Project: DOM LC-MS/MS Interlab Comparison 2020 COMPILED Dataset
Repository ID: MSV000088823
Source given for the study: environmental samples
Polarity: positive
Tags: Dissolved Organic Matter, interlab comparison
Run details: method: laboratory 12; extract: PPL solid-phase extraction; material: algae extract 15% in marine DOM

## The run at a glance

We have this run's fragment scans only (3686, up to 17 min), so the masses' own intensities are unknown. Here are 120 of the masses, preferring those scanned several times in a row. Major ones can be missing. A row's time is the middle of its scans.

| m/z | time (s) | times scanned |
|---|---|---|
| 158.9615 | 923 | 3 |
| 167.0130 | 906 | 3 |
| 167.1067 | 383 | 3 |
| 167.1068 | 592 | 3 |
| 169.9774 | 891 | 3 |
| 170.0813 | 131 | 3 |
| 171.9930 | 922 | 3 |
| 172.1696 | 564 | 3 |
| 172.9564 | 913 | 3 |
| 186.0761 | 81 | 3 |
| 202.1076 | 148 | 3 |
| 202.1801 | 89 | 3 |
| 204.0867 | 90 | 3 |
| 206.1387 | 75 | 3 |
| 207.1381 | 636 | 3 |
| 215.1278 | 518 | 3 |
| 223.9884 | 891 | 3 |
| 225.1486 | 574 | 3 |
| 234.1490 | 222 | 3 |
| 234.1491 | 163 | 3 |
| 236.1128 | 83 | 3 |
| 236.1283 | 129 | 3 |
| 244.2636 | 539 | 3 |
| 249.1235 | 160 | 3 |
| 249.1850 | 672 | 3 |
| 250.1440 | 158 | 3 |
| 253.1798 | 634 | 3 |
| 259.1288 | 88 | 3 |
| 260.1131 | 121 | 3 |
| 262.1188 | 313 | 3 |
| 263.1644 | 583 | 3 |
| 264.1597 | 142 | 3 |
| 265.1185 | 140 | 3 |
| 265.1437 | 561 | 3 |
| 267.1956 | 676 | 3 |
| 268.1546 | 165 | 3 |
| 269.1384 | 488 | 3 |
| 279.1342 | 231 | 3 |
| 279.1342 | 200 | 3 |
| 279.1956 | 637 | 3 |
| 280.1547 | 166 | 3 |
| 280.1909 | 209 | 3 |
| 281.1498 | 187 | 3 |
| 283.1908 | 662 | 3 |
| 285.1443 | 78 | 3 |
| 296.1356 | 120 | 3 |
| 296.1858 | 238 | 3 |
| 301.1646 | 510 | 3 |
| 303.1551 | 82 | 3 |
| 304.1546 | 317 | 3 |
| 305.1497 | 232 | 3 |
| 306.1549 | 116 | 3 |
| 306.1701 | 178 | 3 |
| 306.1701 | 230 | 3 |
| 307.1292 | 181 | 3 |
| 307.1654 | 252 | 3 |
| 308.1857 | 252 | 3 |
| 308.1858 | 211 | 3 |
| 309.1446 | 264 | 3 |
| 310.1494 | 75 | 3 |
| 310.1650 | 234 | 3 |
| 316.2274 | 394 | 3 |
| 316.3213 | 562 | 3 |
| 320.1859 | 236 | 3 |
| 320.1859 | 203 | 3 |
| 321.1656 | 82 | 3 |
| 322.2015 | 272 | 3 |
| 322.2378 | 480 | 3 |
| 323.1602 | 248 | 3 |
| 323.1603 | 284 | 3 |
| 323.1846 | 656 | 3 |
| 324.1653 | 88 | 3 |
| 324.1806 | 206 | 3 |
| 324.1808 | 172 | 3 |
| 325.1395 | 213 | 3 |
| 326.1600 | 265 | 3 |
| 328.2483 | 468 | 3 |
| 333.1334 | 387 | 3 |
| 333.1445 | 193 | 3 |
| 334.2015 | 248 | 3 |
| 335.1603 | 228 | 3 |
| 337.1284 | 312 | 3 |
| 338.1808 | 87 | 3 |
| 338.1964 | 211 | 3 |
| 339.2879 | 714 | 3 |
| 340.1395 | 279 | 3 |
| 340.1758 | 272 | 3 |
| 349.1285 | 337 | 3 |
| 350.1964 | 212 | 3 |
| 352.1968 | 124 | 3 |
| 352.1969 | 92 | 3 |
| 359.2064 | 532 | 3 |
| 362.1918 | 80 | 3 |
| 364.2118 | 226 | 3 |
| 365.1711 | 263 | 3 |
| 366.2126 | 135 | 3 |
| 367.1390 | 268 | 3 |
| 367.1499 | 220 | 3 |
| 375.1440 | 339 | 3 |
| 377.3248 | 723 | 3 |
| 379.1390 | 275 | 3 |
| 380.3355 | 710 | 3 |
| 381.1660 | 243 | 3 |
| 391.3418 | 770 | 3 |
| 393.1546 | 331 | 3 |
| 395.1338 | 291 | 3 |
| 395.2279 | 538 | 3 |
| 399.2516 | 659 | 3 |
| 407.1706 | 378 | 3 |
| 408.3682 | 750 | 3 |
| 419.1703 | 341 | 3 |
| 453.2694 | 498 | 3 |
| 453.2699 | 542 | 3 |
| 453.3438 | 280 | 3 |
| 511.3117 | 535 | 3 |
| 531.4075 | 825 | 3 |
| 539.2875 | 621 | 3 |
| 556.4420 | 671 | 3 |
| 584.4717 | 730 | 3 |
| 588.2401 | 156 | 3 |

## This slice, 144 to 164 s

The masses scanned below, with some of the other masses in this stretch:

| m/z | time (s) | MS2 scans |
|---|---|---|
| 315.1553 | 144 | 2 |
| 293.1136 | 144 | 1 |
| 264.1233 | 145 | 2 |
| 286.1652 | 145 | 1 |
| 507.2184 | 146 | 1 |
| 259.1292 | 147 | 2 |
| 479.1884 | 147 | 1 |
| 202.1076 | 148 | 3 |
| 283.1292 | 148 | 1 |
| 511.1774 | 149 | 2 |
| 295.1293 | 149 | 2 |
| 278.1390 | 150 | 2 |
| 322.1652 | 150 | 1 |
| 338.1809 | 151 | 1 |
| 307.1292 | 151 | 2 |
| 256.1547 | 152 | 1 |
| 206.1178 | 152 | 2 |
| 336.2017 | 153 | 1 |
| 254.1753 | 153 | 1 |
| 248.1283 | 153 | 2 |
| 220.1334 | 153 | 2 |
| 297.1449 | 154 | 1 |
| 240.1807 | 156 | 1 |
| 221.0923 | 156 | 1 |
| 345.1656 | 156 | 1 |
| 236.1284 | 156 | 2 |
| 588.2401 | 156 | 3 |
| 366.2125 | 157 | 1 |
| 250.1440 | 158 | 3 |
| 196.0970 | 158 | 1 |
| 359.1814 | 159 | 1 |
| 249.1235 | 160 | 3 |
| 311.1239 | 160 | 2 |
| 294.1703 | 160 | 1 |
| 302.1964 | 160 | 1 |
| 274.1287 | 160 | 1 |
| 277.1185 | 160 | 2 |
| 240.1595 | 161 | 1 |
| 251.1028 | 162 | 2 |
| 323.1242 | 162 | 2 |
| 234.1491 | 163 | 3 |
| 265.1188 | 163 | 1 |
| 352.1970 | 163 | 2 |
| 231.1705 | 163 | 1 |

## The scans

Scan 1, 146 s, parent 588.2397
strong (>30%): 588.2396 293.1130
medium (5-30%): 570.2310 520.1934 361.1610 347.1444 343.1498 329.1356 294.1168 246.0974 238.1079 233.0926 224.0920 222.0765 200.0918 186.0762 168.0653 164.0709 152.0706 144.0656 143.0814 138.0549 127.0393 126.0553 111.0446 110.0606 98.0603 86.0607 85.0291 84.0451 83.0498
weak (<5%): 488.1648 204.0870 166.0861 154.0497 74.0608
Neutral losses: H2O to 570.2310. Small ions: 144.0656 C6H10NO3+, 143.0814 C6H11N2O2+, 127.0393 C6H7O3+, 126.0553 C6H8NO2+, 111.0446 C6H7O2+, 110.0606 C6H8NO+, 98.0603 C5H8NO+, 86.0607 C4H8NO+, 85.0291 C4H5O2+, 84.0451 C4H6NO+, 83.0498 C5H7O+. Formula candidates: C25H38N3O13+, score 0.23. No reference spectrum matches.

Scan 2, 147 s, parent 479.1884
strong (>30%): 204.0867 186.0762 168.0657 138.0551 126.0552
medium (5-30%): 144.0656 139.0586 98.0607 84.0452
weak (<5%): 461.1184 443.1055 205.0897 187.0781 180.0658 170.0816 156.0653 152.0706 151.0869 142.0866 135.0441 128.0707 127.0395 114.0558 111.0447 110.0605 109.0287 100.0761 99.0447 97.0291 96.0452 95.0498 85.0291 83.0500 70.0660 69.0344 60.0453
Likely (NAG)(NAM)-None, CC(=O)NC1C(OC2C(CO)OC(O)C(NC(C)=O)C2OC(C)C(=O)O)OC(CO)C(O)C1O or a close isomer (C19H32N2O13, [M+H-H2O]+). Likely class: Organooxygen compounds.
Annotated peaks:
m/z 204.0867 C8H14NO5+
m/z 186.0762 C8H12NO4+
m/z 168.0657 C8H10NO3+
m/z 144.0656 C6H10NO3+
m/z 138.0551 C7H8NO2+
m/z 126.0552 C6H8NO2+
m/z 110.0605 C6H8NO+
m/z 98.0607 C5H8NO+
m/z 96.0452 C5H6NO+
m/z 84.0452 C4H6NO+
Candidates, with the chance of each:
(NAG)(NAM)-None, CC(=O)NC1C(OC2C(CO)OC(O)C(NC(C)=O)C2OC(C)C(=O)O)OC(CO)C(O)C1O as [M+H-H2O]+ 47%
(NAG)(anNAM)-None, CC(=O)NC1C(OC2C3COC(O3)C(NC(C)=O)C2OC(C)C(=O)O)OC(CO)C(O)C1O as [M+H]+ 7%
beta-MurNAc-(1->4)-GlcpNAc, CC(=O)NC1C(O)OC(CO)C(OC2OC(CO)C(O)C(OC(C)C(=O)O)C2NC(C)=O)C1O as [M+H-H2O]+ 7%
CC(=O)NC1C(OC(=O)C(C)OC2C(O)C(CO)OC(O)C2NC(C)=O)OC(CO)C(O)C1O as [M+H-H2O]+ 3%
other 36%

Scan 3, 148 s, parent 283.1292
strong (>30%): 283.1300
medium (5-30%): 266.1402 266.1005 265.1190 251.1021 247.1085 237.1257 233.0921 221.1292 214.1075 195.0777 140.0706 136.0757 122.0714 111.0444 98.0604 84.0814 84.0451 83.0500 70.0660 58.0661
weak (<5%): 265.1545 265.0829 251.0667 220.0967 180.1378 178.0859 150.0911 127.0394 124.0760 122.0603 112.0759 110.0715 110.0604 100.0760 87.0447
Composition C13H19N2O5+; not identified further.
Annotated peaks:
m/z 283.1300 C13H19N2O5+ (precursor)
m/z 265.1190 C13H17N2O4+
m/z 247.1085 C13H15N2O3+
m/z 233.0921 C12H13N2O3+
m/z 221.1292 C12H17N2O2+
m/z 220.0967 C12H14NO3+
m/z 214.1075 C10H16NO4+
m/z 195.0777 C9H11N2O3+
m/z 178.0859 C10H12NO2+
m/z 150.0911 C9H12NO+
m/z 140.0706 C7H10NO2+
m/z 136.0757 C8H10NO+
m/z 127.0394 C6H7O3+
m/z 124.0760 C7H10NO+
m/z 122.0603 C7H8NO+
m/z 112.0759 C6H10NO+
m/z 111.0444 C6H7O2+
m/z 110.0604 C6H8NO+
m/z 100.0760 C5H10NO+
m/z 98.0604 C5H8NO+
m/z 87.0447 C4H7O2+
m/z 84.0814 C5H10N+
m/z 84.0451 C4H6NO+
m/z 83.0500 C5H7O+
m/z 70.0660 C4H8N+
m/z 58.0661 C3H8N+

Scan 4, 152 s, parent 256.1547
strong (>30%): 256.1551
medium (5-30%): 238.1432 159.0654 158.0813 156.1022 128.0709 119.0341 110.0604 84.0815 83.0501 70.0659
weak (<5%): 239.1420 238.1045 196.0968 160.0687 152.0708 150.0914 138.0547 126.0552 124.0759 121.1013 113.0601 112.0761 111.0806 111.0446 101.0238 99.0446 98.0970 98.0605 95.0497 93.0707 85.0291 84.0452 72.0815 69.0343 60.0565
Tentative composition C13H22NO4+.
Annotated peaks:
m/z 256.1551 C13H22NO4+ (precursor)
m/z 196.0968 C10H14NO3+
m/z 159.0654 C7H11O4+
m/z 158.0813 C7H12NO3+
m/z 156.1022 C8H14NO2+
m/z 152.0708 C8H10NO2+
m/z 150.0914 C9H12NO+
m/z 138.0547 C7H8NO2+
m/z 128.0709 C6H10NO2+
m/z 126.0552 C6H8NO2+
m/z 124.0759 C7H10NO+
m/z 119.0341 C4H7O4+
m/z 113.0601 C6H9O2+
m/z 112.0761 C6H10NO+
m/z 111.0806 C7H11O+
m/z 111.0446 C6H7O2+
m/z 110.0604 C6H8NO+
m/z 101.0238 C4H5O3+
m/z 99.0446 C5H7O2+
m/z 98.0970 C6H12N+
m/z 98.0605 C5H8NO+
m/z 95.0497 C6H7O+
m/z 93.0707 C7H9+
m/z 85.0291 C4H5O2+
m/z 84.0815 C5H10N+
m/z 84.0452 C4H6NO+
m/z 83.0501 C5H7O+
m/z 72.0815 C4H10N+
m/z 70.0659 C4H8N+
m/z 69.0343 C4H5O+

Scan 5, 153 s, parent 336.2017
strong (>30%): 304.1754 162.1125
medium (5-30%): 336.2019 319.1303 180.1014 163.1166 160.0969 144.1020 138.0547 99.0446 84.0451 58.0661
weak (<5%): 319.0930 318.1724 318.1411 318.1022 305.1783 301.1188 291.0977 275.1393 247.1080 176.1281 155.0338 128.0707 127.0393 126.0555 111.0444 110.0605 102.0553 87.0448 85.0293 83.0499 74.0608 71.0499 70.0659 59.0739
Ion C15H30NO7+, likely [M+H]+ of C15H29NO7; structure open.
Annotated peaks:
m/z 336.2019 C15H30NO7+ (precursor)
m/z 304.1754 C14H26NO6+
m/z 162.1125 C7H16NO3+
m/z 160.0969 C7H14NO3+
m/z 155.0338 C7H7O4+
m/z 144.1020 C7H14NO2+
m/z 138.0547 C7H8NO2+
m/z 126.0555 C6H8NO2+
m/z 99.0446 C5H7O2+
m/z 85.0293 C4H5O2+
m/z 84.0451 C4H6NO+
m/z 83.0499 C5H7O+
m/z 70.0659 C4H8N+
m/z 58.0661 C3H8N+

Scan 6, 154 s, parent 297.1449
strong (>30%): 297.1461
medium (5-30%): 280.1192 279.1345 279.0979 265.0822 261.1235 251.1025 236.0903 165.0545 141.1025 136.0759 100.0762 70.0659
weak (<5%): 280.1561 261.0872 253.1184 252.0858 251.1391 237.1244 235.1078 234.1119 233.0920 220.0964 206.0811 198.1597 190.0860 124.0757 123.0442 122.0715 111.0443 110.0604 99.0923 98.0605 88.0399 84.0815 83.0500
Tentative composition C14H21N2O5+.
Annotated peaks:
m/z 297.1461 C14H21N2O5+ (precursor)
m/z 280.1192 C14H18NO5+
m/z 279.1345 C14H19N2O4+
m/z 261.1235 C14H17N2O3+
m/z 253.1184 C12H17N2O4+
m/z 251.1391 C13H19N2O3+
m/z 251.1025 C12H15N2O4+
m/z 237.1244 C12H17N2O3+
m/z 235.1078 C12H15N2O3+
m/z 233.0920 C12H13N2O3+
m/z 206.0811 C11H12NO3+
m/z 190.0860 C11H12NO2+
m/z 165.0545 C9H9O3+
m/z 141.1025 C7H13N2O+
m/z 136.0759 C8H10NO+
m/z 124.0757 C7H10NO+
m/z 123.0442 C7H7O2+
m/z 111.0443 C6H7O2+
m/z 110.0604 C6H8NO+
m/z 100.0762 C5H10NO+
m/z 99.0923 C5H11N2+
m/z 98.0605 C5H8NO+
m/z 88.0399 C3H6NO2+
m/z 84.0815 C5H10N+
m/z 83.0500 C5H7O+
m/z 70.0659 C4H8N+

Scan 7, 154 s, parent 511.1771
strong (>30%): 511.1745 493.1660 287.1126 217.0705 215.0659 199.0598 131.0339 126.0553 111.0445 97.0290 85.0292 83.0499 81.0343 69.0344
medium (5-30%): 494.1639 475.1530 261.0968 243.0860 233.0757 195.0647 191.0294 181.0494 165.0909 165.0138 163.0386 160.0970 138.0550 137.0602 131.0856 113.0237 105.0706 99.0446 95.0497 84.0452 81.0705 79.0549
Small ions: 160.0970 C7H14NO3+, 131.0856 C10H11+, 126.0553 C6H8NO2+, 113.0237 C5H5O3+, 111.0445 C6H7O2+, 105.0706 C8H9+, 99.0446 C5H7O2+, 97.0290 C5H5O2+, 95.0497 C6H7O+, 85.0292 C4H5O2+, 84.0452 C4H6NO+, 83.0499 C5H7O+, 81.0705 C6H9+, 81.0343 C5H5O+, 79.0549 C6H7+, 69.0344 C4H5O+. No formula scored well. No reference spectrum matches.

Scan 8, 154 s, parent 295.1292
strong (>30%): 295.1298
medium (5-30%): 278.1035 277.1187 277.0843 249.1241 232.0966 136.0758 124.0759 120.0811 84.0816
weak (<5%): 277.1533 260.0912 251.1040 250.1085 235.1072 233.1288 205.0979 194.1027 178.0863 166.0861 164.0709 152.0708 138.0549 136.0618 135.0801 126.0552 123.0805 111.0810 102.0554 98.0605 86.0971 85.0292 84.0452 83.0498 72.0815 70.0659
Tentatively NC(=O)CCC(NC(Cc1ccccc1)C(=O)O)C(=O)O or a related isomer (C14H18N2O5, [M+H]+).
Annotated peaks:
m/z 295.1298 C14H19N2O5+ (precursor)
m/z 278.1035 C14H16NO5+
m/z 277.1187 C14H17N2O4+
m/z 251.1040 C12H15N2O4+
m/z 250.1085 C13H16NO4+
m/z 249.1241 C13H17N2O3+
m/z 233.1288 C13H17N2O2+
m/z 232.0966 C13H14NO3+
m/z 205.0979 C11H13N2O2+
m/z 178.0863 C10H12NO2+
m/z 166.0861 C9H12NO2+
m/z 164.0709 C9H10NO2+
m/z 152.0708 C8H10NO2+
m/z 138.0549 C7H8NO2+
m/z 136.0758 C8H10NO+
m/z 136.0618 C4H10NO4+
m/z 135.0801 C9H11O+
m/z 126.0552 C6H8NO2+
m/z 124.0759 C7H10NO+
m/z 120.0811 C8H10N+
m/z 111.0810 C7H11O+
m/z 102.0554 C4H8NO2+
m/z 98.0605 C5H8NO+
m/z 86.0971 C5H12N+
m/z 85.0292 C4H5O2+
m/z 84.0816 C5H10N+
m/z 84.0452 C4H6NO+
m/z 83.0498 C5H7O+
m/z 72.0815 C4H10N+
m/z 70.0659 C4H8N+
Candidates for C14H18N2O5 [M+H]+, with the chance of each:
NC(=O)CCC(NC(Cc1ccccc1)C(=O)O)C(=O)O 50%
Glutamylphenylalanine, NC(CCC(=O)NC(Cc1ccccc1)C(=O)O)C(=O)O 12%
4-amino-4-[(1-carboxy-2-phenylethyl)carbamoyl]butanoic acid, NC(CCC(=O)O)C(=O)NC(Cc1ccccc1)C(=O)O 7%
other 31%

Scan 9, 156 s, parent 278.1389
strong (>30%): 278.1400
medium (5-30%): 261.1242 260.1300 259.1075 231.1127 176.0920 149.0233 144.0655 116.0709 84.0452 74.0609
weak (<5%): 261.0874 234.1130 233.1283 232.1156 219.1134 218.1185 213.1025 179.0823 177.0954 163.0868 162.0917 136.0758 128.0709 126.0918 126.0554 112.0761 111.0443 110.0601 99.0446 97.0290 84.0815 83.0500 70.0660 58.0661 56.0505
Tentative composition C15H20NO4+.
Annotated peaks:
m/z 278.1400 C15H20NO4+ (precursor)
m/z 260.1300 C15H18NO3+
m/z 234.1130 C13H16NO3+
m/z 218.1185 C13H16NO2+
m/z 176.0920 C7H14NO4+
m/z 162.0917 C10H12NO+
m/z 149.0233 C8H5O3+
m/z 144.0655 C6H10NO3+
m/z 136.0758 C8H10NO+
m/z 128.0709 C6H10NO2+
m/z 126.0918 C7H12NO+
m/z 126.0554 C6H8NO2+
m/z 116.0709 C5H10NO2+
m/z 112.0761 C6H10NO+
m/z 111.0443 C6H7O2+
m/z 110.0601 C6H8NO+
m/z 99.0446 C5H7O2+
m/z 97.0290 C5H5O2+
m/z 84.0815 C5H10N+
m/z 84.0452 C4H6NO+
m/z 83.0500 C5H7O+
m/z 74.0609 C3H8NO+
m/z 70.0660 C4H8N+
m/z 58.0661 C3H8N+
m/z 56.0505 C3H6N+

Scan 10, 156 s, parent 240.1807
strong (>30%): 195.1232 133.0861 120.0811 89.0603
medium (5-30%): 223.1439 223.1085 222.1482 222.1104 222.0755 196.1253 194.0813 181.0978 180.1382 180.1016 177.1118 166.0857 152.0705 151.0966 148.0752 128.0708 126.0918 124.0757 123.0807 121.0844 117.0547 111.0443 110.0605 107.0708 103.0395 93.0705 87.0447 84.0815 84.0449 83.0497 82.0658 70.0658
Tentative composition C10H26NO5+.
Annotated peaks:
m/z 195.1232 C8H19O5+
m/z 177.1118 C8H17O4+
m/z 151.0966 C6H15O4+
m/z 117.0547 C5H9O3+
m/z 111.0443 C6H7O2+
m/z 107.0708 C4H11O3+
m/z 103.0395 C4H7O3+
m/z 93.0705 C7H9+
m/z 89.0603 C4H9O2+
m/z 87.0447 C4H7O2+
m/z 83.0497 C5H7O+

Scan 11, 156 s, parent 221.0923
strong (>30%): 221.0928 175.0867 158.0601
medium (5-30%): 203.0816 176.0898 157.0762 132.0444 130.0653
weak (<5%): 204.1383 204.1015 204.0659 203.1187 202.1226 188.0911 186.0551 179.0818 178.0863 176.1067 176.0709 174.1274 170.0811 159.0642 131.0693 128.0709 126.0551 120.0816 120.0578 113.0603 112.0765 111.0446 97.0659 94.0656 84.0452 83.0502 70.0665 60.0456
Ion C11H13N2O3+, likely [M+H]+ of C11H12N2O3; structure open.
Annotated peaks:
m/z 221.0928 C11H13N2O3+ (precursor)
m/z 204.0659 C11H10NO3+
m/z 203.0816 C11H11N2O2+
m/z 175.0867 C10H11N2O+
m/z 158.0601 C10H8NO+
m/z 157.0762 C10H9N2+
m/z 132.0444 C8H6NO+
m/z 130.0653 C9H8N+
Candidates for C11H12N2O3 [M+H]+, with the chance of each:
Oxindolylalanine, NC(CC1C(=O)Nc2ccccc21)C(=O)O 37%
O=C(O)C1CC2c3ccccc3NOC2N1 4%
2-(3-amino-2-oxo-3,4-dihydro-1H-quinolin-4-yl)acetic acid, NC1C(=O)Nc2ccccc2C1CC(=O)O 4%
O=C(O)C1CC2(O)c3ccccc3NC2N1 3%
other 52%

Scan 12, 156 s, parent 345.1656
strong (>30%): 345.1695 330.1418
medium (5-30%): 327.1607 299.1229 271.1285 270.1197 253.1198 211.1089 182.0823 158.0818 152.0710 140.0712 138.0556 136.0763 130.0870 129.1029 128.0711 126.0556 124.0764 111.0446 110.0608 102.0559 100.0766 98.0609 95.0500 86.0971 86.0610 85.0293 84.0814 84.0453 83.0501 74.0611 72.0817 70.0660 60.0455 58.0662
Small ions: 158.0818 C7H12NO3+, 152.0710 C8H10NO2+, 140.0712 C7H10NO2+, 138.0556 C7H8NO2+, 136.0763 C8H10NO+, 130.0870 C6H12NO2+, 129.1029 C6H13N2O+, 128.0711 C6H10NO2+, 126.0556 C6H8NO2+, 124.0764 C7H10NO+, 111.0446 C6H7O2+, 110.0608 C6H8NO+, 102.0559 C4H8NO2+, 100.0766 C5H10NO+, 98.0609 C5H8NO+, 95.0500 C6H7O+, 86.0971 C5H12N+, 85.0293 C4H5O2+, 84.0814 C5H10N+, 84.0453 C4H6NO+, 72.0817 C4H10N+, 70.0660 C4H8N+. No formula scored well. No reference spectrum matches.

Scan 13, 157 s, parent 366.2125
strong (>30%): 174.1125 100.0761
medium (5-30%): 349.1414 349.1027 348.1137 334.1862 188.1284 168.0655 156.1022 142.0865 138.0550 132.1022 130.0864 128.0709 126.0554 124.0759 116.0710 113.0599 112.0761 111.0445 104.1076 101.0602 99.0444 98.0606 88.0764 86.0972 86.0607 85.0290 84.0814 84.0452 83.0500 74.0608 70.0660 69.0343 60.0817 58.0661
Neutral losses: CH4O to 334.1862. Formula candidates: C16H32NO8+, score 0.73. Under C16H32NO8+: assigned product ions: 334.1862 C15H28NO7+, 188.1284 C9H18NO3+, 174.1125 C8H16NO3+, 168.0655 C8H10NO3+, 156.1022 C8H14NO2+, 113.0599 C6H9O2+, 111.0445 C6H7O2+, 101.0602 C5H9O2+, 99.0444 C5H7O2+, 85.0290 C4H5O2+, 83.0500 C5H7O+, 69.0343 C4H5O+. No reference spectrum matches.

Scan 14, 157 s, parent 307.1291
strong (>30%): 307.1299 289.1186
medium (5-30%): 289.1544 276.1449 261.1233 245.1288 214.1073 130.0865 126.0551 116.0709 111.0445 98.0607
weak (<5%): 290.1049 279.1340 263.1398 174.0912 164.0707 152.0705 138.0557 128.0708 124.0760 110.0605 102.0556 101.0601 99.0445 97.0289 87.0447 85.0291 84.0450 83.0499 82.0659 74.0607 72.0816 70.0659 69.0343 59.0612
Composition C15H19N2O5+; not identified further.
Annotated peaks:
m/z 307.1299 C15H19N2O5+ (precursor)
m/z 289.1186 C15H17N2O4+
m/z 279.1340 C14H19N2O4+
m/z 263.1398 C14H19N2O3+
m/z 261.1233 C14H17N2O3+
m/z 245.1288 C14H17N2O2+
m/z 214.1073 C10H16NO4+
m/z 174.0912 C11H12NO+
m/z 164.0707 C9H10NO2+
m/z 152.0705 C8H10NO2+
m/z 138.0557 C7H8NO2+
m/z 130.0865 C6H12NO2+
m/z 128.0708 C6H10NO2+
m/z 126.0551 C6H8NO2+
m/z 124.0760 C7H10NO+
m/z 116.0709 C5H10NO2+
m/z 111.0445 C6H7O2+
m/z 110.0605 C6H8NO+
m/z 102.0556 C4H8NO2+
m/z 101.0601 C5H9O2+
m/z 99.0445 C5H7O2+
m/z 98.0607 C5H8NO+
m/z 97.0289 C5H5O2+
m/z 87.0447 C4H7O2+
m/z 85.0291 C4H5O2+
m/z 84.0450 C4H6NO+
m/z 83.0499 C5H7O+
m/z 82.0659 C5H8N+
m/z 74.0607 C3H8NO+
m/z 72.0816 C4H10N+
m/z 70.0659 C4H8N+
m/z 69.0343 C4H5O+
m/z 59.0612 C2H7N2+

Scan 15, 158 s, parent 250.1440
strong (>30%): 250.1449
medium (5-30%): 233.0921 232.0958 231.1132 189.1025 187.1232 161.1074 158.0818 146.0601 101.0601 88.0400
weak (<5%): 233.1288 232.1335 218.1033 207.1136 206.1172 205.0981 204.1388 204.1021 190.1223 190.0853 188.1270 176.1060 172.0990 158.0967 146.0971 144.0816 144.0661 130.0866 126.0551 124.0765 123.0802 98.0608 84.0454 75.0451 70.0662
Composition C14H20NO3+; not identified further.

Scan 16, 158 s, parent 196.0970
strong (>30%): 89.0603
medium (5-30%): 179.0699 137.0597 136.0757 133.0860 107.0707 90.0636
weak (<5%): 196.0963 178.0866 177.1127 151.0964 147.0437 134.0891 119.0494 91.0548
Tentatively Tyrosine methyl ester, COC(=O)C(N)Cc1ccc(O)cc1 (C10H13NO3, [M+H]+).
Annotated peaks:
m/z 196.0963 C10H14NO3+ (precursor)
m/z 179.0699 C10H11O3+
m/z 137.0597 C8H9O2+
m/z 136.0757 C8H10NO+
m/z 107.0707 C4H11O3+
m/z 89.0603 C4H9O2+
Candidates for C10H13NO3 [M+H]+, with the chance of each:
Tyrosine methyl ester, COC(=O)C(N)Cc1ccc(O)cc1 59%
other 41%

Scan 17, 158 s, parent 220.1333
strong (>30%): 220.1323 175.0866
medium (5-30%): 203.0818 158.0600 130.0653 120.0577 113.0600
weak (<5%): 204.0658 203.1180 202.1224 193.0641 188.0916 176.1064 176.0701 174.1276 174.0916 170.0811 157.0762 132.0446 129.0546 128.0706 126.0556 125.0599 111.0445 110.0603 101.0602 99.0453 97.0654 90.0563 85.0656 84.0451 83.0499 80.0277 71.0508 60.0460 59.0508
Small ions: 174.1276 C12H16N+, 130.0653 C9H8N+, 113.0600 C6H9O2+, 111.0445 C6H7O2+, 97.0654 C6H9O+, 84.0451 C4H6NO+. No formula scored well. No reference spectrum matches.

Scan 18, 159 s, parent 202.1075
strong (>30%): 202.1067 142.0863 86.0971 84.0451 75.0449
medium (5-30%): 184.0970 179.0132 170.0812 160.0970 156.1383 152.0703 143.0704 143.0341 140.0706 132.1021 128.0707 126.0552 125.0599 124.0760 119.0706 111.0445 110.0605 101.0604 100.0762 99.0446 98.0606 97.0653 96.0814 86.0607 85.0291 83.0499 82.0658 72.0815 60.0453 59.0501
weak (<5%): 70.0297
Composition C9H16NO4+; not identified further.
Annotated peaks:
m/z 202.1067 C9H16NO4+ (precursor)
m/z 184.0970 C9H14NO3+
m/z 170.0812 C8H12NO3+
m/z 160.0970 C7H14NO3+
m/z 152.0703 C8H10NO2+
m/z 143.0704 C7H11O3+
m/z 143.0341 C6H7O4+
m/z 142.0863 C7H12NO2+
m/z 140.0706 C7H10NO2+
m/z 132.1021 C6H14NO2+
m/z 128.0707 C6H10NO2+
m/z 126.0552 C6H8NO2+
m/z 125.0599 C7H9O2+
m/z 124.0760 C7H10NO+
m/z 119.0706 C5H11O3+
m/z 111.0445 C6H7O2+
m/z 110.0605 C6H8NO+
m/z 101.0604 C5H9O2+
m/z 100.0762 C5H10NO+
m/z 99.0446 C5H7O2+
m/z 98.0606 C5H8NO+
m/z 97.0653 C6H9O+
m/z 96.0814 C6H10N+
m/z 86.0971 C5H12N+
m/z 86.0607 C4H8NO+
m/z 85.0291 C4H5O2+
m/z 84.0451 C4H6NO+
m/z 83.0499 C5H7O+
m/z 82.0658 C5H8N+
m/z 75.0449 C3H7O2+
m/z 72.0815 C4H10N+
m/z 70.0297 C3H4NO+
m/z 60.0453 C2H6NO+
m/z 59.0501 C3H7O+

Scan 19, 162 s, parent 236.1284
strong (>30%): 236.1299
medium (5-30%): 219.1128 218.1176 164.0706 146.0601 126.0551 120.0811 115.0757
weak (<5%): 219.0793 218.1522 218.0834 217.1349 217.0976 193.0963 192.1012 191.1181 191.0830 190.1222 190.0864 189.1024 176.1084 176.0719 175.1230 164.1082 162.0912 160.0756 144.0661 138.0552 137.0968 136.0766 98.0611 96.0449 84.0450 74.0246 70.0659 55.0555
Ion C13H18NO3+, likely [M+H]+ of C13H17NO3; structure open.
Annotated peaks:
m/z 236.1299 C13H18NO3+ (precursor)
m/z 218.1176 C13H16NO2+
m/z 190.0864 C11H12NO2+
m/z 176.1084 C11H14NO+
m/z 176.0719 C10H10NO2+
m/z 164.1082 C10H14NO+
m/z 164.0706 C9H10NO2+
m/z 162.0912 C10H12NO+
m/z 160.0756 C10H10NO+
m/z 146.0601 C9H8NO+
m/z 144.0661 C6H10NO3+
m/z 138.0552 C7H8NO2+
m/z 137.0968 C9H13O+
m/z 136.0766 C8H10NO+
m/z 126.0551 C6H8NO2+
m/z 120.0811 C8H10N+
m/z 115.0757 C6H11O2+
m/z 98.0611 C5H8NO+
m/z 96.0449 C5H6NO+
m/z 84.0450 C4H6NO+
m/z 74.0246 C2H4NO2+
m/z 70.0659 C4H8N+

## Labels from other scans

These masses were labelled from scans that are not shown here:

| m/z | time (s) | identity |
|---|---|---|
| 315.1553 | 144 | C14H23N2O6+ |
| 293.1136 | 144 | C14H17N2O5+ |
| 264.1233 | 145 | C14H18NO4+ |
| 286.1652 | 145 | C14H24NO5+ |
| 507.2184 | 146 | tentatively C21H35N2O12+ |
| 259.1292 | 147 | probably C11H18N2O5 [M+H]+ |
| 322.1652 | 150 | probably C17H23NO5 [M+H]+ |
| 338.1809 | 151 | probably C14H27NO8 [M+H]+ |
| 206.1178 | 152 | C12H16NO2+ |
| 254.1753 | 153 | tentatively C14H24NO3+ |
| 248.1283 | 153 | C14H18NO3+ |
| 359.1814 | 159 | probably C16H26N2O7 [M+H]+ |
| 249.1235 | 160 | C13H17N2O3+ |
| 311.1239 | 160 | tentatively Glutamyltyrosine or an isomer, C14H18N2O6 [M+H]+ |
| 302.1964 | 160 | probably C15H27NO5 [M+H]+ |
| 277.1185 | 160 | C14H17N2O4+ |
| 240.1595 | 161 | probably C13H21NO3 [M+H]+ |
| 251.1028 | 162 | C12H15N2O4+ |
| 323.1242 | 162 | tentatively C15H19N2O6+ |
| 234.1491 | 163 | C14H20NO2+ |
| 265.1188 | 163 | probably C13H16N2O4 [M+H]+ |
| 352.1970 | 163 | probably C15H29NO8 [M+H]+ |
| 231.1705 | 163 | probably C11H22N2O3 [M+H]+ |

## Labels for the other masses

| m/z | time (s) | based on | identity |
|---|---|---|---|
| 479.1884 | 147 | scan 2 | likely (NAG)(NAM)-None or an isomer, C19H32N2O13 [M+H-H2O]+ |
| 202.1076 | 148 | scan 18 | C9H16NO4+ |
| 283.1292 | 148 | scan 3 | C13H19N2O5+ |
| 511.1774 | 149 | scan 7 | no label |
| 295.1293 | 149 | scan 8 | tentatively NC(=O)CCC(NC(Cc1ccccc1)C(=O)O)C(=O)O or an isomer, C14H18N2O5 [M+H]+ |
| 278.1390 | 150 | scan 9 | tentatively C15H20NO4+ |
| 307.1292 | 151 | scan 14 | C15H19N2O5+ |
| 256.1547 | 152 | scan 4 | tentatively C13H22NO4+ |
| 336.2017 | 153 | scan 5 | probably C15H29NO7 [M+H]+ |
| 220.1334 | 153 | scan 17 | no label |
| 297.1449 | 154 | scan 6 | tentatively C14H21N2O5+ |
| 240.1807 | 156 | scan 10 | tentatively C10H26NO5+ |
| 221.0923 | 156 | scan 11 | probably C11H12N2O3 [M+H]+ |
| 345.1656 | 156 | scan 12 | no label |
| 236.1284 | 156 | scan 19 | probably C13H17NO3 [M+H]+ |
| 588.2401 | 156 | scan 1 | no label |
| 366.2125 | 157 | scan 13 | no label |
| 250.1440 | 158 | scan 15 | probably C14H20NO3+ |
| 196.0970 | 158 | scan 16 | tentatively Tyrosine methyl ester, C10H13NO3 [M+H]+ |
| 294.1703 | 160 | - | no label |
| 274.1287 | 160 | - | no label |